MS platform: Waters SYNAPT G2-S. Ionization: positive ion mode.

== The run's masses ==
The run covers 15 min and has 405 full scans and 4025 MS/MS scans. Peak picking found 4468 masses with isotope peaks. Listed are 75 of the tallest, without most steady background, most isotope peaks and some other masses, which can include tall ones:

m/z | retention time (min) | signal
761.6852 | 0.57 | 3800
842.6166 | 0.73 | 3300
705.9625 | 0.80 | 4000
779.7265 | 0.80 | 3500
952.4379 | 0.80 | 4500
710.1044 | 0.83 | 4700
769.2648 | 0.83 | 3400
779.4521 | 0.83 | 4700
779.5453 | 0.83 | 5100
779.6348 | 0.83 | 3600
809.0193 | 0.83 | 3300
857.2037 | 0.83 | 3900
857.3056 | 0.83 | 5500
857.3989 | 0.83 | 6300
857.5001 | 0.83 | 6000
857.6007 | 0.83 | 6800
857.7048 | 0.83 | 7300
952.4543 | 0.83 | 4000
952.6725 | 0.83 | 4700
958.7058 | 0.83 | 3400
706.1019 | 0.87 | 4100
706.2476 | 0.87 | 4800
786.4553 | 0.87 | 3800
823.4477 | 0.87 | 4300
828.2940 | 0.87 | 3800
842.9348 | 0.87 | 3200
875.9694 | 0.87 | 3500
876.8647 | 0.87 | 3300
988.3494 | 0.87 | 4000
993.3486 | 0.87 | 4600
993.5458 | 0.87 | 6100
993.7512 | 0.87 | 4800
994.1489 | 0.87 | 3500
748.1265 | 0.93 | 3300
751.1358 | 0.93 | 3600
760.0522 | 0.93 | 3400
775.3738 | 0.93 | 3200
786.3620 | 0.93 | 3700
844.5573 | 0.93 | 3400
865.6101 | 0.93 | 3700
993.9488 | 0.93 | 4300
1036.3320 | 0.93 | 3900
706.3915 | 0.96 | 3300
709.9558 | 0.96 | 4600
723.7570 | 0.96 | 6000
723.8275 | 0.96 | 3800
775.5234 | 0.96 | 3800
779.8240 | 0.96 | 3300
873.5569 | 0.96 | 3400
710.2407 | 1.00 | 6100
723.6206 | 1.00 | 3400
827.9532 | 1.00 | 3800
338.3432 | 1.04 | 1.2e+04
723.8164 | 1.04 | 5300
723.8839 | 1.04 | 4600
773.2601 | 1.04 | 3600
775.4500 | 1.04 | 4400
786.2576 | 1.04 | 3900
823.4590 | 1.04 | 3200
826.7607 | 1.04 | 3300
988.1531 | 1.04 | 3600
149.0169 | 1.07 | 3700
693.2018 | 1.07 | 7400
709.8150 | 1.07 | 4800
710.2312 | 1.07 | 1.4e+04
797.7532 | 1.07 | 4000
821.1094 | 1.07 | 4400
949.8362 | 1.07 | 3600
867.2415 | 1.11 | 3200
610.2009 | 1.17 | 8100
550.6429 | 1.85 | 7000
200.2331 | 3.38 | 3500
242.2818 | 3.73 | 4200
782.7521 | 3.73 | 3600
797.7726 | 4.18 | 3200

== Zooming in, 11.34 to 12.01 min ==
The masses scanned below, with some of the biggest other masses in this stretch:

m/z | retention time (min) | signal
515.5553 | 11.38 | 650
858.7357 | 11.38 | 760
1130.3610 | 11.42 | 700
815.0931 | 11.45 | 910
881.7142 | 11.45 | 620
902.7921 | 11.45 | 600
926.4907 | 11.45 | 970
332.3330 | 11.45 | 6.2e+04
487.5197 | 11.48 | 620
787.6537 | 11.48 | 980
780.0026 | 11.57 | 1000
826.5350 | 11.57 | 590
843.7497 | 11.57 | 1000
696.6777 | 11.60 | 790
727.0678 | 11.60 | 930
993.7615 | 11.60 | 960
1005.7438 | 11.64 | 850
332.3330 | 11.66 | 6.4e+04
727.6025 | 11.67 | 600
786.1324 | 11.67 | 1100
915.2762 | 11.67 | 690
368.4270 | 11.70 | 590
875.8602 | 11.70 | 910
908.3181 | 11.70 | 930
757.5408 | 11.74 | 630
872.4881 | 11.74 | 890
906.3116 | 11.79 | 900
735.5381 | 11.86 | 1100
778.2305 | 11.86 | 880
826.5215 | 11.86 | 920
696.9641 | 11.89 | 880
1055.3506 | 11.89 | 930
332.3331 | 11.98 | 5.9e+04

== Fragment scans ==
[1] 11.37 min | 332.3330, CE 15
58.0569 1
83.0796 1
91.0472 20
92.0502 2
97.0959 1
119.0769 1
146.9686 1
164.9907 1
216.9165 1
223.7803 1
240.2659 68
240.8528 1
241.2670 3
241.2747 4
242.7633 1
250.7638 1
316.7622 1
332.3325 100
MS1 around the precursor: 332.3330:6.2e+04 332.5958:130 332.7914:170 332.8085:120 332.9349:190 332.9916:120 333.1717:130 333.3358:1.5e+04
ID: [M]+ of C23H42N: Benzyl-dimethyl-tetradecylammonium, CCCCCCCCCCCCCC[N+](C)(C)Cc1ccccc1, or an isomer much like it.
Assigned peaks: 332.3325: C23H42N+ (precursor); 240.2659: C16H34N+ (loss of C7H8)

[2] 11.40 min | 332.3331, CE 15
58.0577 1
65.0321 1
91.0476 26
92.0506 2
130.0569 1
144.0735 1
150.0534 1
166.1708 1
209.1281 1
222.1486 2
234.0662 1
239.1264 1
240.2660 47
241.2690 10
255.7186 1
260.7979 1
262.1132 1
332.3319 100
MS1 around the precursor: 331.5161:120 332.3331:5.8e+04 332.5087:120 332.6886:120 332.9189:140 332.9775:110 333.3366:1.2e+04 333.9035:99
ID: [M]+ of C23H42N: Benzyl-dimethyl-tetradecylammonium, CCCCCCCCCCCCCC[N+](C)(C)Cc1ccccc1, or an isomer much like it. Likely class: Benzene and substituted derivatives.
Assigned peaks: 332.3319: C23H42N+ (precursor); 240.2660: C16H34N+ (loss of C7H8)

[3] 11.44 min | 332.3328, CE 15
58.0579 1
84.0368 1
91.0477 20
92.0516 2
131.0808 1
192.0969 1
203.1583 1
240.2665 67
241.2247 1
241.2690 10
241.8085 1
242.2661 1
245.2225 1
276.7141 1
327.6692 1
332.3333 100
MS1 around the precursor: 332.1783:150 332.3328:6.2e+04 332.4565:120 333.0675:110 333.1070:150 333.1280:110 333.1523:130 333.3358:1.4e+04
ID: [M]+ of C23H42N: Benzyl-dimethyl-tetradecylammonium, CCCCCCCCCCCCCC[N+](C)(C)Cc1ccccc1, or an isomer much like it.
Assigned peaks: 332.3333: C23H42N+ (precursor); 240.2665: C16H34N+ (loss of C7H8)

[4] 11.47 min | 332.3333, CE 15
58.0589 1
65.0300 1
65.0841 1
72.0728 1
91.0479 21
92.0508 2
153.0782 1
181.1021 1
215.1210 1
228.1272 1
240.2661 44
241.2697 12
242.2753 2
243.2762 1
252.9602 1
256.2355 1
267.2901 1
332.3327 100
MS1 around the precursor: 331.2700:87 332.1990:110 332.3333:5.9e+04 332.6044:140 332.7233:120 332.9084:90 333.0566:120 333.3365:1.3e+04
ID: [M]+ of C23H42N: Benzyl-dimethyl-tetradecylammonium, CCCCCCCCCCCCCC[N+](C)(C)Cc1ccccc1, or an isomer much like it.
Assigned peaks: 332.3327: C23H42N+ (precursor); 240.2661: C16H34N+ (loss of C7H8)

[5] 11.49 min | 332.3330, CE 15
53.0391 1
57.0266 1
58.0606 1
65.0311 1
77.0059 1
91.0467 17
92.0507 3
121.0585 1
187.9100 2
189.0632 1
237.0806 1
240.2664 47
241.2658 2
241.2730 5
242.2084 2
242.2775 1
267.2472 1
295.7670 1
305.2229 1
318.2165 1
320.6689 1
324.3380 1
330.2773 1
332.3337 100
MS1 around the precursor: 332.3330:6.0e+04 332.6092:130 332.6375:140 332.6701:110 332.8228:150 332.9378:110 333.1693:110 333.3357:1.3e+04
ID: [M]+ of C23H42N: Benzyl-dimethyl-tetradecylammonium, CCCCCCCCCCCCCC[N+](C)(C)Cc1ccccc1, or an isomer much like it.
Assigned peaks: 332.3337: C23H42N+ (precursor); 240.2664: C16H34N+ (loss of C7H8)

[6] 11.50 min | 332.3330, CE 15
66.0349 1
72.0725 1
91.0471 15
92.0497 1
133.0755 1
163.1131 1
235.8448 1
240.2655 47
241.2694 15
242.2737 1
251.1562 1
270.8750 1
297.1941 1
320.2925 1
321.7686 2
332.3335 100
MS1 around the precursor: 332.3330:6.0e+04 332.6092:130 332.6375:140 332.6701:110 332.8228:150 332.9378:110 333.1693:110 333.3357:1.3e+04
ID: [M]+ of C23H42N: Benzyl-dimethyl-tetradecylammonium, CCCCCCCCCCCCCC[N+](C)(C)Cc1ccccc1, or an isomer much like it.
Assigned peaks: 332.3335: C23H42N+ (precursor); 240.2655: C16H34N+ (loss of C7H8)

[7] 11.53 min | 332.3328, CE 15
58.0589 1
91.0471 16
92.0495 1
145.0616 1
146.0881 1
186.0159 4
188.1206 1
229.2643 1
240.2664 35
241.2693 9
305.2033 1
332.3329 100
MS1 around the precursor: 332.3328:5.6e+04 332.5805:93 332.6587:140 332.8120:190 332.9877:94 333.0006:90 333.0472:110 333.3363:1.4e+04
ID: [M]+ of C23H42N: Benzyl-dimethyl-tetradecylammonium, CCCCCCCCCCCCCC[N+](C)(C)Cc1ccccc1, or an isomer much like it. Likely class: Benzene and substituted derivatives.
Assigned peaks: 332.3329: C23H42N+ (precursor); 240.2664: C16H34N+ (loss of C7H8)

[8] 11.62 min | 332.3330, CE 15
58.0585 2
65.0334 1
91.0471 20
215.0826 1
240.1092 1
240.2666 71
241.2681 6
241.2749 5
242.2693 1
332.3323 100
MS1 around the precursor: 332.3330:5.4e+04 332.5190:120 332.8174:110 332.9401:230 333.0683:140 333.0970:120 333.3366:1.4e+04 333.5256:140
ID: [M]+ of C23H42N: Benzyl-dimethyl-tetradecylammonium, CCCCCCCCCCCCCC[N+](C)(C)Cc1ccccc1, or an isomer much like it.
Assigned peaks: 332.3323: C23H42N+ (precursor); 240.2666: C16H34N+ (loss of C7H8)

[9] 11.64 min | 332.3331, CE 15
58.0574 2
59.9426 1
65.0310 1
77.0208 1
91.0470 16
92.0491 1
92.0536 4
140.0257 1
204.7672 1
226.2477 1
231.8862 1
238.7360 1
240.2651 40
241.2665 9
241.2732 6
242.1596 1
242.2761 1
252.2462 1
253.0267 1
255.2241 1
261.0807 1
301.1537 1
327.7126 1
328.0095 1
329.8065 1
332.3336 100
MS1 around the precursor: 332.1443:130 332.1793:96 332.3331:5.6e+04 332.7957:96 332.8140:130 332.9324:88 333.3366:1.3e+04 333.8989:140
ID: [M]+ of C23H42N: Benzyl-dimethyl-tetradecylammonium, CCCCCCCCCCCCCC[N+](C)(C)Cc1ccccc1, or an isomer much like it. Likely class: Benzene and substituted derivatives.
Assigned peaks: 332.3336: C23H42N+ (precursor); 240.2651: C16H34N+ (loss of C7H8)

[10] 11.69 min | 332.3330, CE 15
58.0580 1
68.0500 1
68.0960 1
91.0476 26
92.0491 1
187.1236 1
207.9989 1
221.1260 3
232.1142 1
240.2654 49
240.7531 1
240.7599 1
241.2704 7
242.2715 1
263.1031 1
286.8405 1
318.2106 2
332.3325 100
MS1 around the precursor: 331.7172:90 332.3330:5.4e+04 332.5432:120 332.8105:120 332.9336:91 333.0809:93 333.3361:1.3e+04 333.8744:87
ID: [M]+ of C23H42N: Benzyl-dimethyl-tetradecylammonium, CCCCCCCCCCCCCC[N+](C)(C)Cc1ccccc1, or an isomer much like it. Likely class: Benzene and substituted derivatives.
Assigned peaks: 332.3325: C23H42N+ (precursor); 240.2654: C16H34N+ (loss of C7H8)

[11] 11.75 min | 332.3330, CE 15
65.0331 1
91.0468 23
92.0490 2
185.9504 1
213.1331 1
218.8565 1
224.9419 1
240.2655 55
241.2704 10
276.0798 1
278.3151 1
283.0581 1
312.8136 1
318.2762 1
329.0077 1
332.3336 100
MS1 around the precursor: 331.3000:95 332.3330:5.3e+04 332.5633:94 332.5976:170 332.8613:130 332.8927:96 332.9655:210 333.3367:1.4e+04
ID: [M]+ of C23H42N: Benzyl-dimethyl-tetradecylammonium, CCCCCCCCCCCCCC[N+](C)(C)Cc1ccccc1, or an isomer much like it. Likely class: Benzene and substituted derivatives.
Assigned peaks: 332.3336: C23H42N+ (precursor); 240.2655: C16H34N+ (loss of C7H8)

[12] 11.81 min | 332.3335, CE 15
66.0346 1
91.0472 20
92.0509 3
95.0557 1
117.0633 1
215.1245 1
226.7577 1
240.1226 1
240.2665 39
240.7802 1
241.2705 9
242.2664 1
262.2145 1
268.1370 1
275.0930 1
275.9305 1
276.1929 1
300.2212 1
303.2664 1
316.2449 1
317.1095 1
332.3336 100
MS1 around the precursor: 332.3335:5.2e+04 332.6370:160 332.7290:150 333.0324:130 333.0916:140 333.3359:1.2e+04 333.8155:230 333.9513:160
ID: [M]+ of C23H42N: Benzyl-dimethyl-tetradecylammonium, CCCCCCCCCCCCCC[N+](C)(C)Cc1ccccc1, or an isomer much like it. Likely class: Benzene and substituted derivatives.
Assigned peaks: 332.3336: C23H42N+ (precursor); 240.2665: C16H34N+ (loss of C7H8)

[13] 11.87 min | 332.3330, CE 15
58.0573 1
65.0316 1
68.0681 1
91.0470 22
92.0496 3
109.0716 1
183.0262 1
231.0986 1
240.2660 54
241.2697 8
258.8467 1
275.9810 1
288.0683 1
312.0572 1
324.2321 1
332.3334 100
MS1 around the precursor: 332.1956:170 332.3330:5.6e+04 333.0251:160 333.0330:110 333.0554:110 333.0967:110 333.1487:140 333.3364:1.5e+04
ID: [M]+ of C23H42N: Benzyl-dimethyl-tetradecylammonium, CCCCCCCCCCCCCC[N+](C)(C)Cc1ccccc1, or an isomer much like it.
Assigned peaks: 332.3334: C23H42N+ (precursor); 240.2660: C16H34N+ (loss of C7H8)

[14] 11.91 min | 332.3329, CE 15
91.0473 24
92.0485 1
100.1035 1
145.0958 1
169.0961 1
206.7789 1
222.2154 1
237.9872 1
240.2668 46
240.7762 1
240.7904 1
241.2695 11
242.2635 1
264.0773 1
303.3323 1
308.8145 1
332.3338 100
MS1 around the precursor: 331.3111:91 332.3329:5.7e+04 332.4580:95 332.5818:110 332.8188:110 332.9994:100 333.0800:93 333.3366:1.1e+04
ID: [M]+ of C23H42N: Benzyl-dimethyl-tetradecylammonium, CCCCCCCCCCCCCC[N+](C)(C)Cc1ccccc1, or an isomer much like it.
Assigned peaks: 240.2668: C16H34N+ (loss of C7H8)

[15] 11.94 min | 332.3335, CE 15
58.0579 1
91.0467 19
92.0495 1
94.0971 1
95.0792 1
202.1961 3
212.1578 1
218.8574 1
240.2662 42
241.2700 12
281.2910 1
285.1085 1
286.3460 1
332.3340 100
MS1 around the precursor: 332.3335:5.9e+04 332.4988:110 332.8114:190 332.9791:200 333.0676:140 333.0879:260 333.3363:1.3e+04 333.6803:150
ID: [M]+ of C23H42N: Benzyl-dimethyl-tetradecylammonium, CCCCCCCCCCCCCC[N+](C)(C)Cc1ccccc1, or an isomer much like it.
Assigned peaks: 240.2662: C16H34N+ (loss of C7H8)

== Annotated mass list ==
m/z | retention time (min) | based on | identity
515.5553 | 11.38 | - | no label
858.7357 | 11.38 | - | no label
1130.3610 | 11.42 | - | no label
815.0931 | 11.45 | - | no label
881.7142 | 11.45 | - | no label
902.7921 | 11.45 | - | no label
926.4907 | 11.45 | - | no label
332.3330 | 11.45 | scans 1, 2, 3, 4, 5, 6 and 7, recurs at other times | Benzyl-dimethyl-tetradecylammonium or an isomer, C23H42N [M]+, usually a lab contaminant (perhaps background, or a peak's tail)
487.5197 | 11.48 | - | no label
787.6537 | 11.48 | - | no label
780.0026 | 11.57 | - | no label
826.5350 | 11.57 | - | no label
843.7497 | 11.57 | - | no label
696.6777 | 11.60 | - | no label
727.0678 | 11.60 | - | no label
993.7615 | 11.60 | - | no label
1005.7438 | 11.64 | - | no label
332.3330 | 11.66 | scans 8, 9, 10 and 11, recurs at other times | Benzyl-dimethyl-tetradecylammonium or an isomer, C23H42N [M]+, usually a lab contaminant (perhaps background, or a peak's tail)
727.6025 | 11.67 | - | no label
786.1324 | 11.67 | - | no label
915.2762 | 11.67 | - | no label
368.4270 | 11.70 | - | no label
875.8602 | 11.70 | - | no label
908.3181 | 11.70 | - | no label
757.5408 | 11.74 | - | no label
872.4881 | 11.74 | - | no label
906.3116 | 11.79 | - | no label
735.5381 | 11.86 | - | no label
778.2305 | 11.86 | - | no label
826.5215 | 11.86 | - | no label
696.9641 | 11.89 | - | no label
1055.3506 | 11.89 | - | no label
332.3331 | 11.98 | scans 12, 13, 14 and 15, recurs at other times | Benzyl-dimethyl-tetradecylammonium or an isomer, C23H42N [M]+, usually a lab contaminant (perhaps background, or a peak's tail)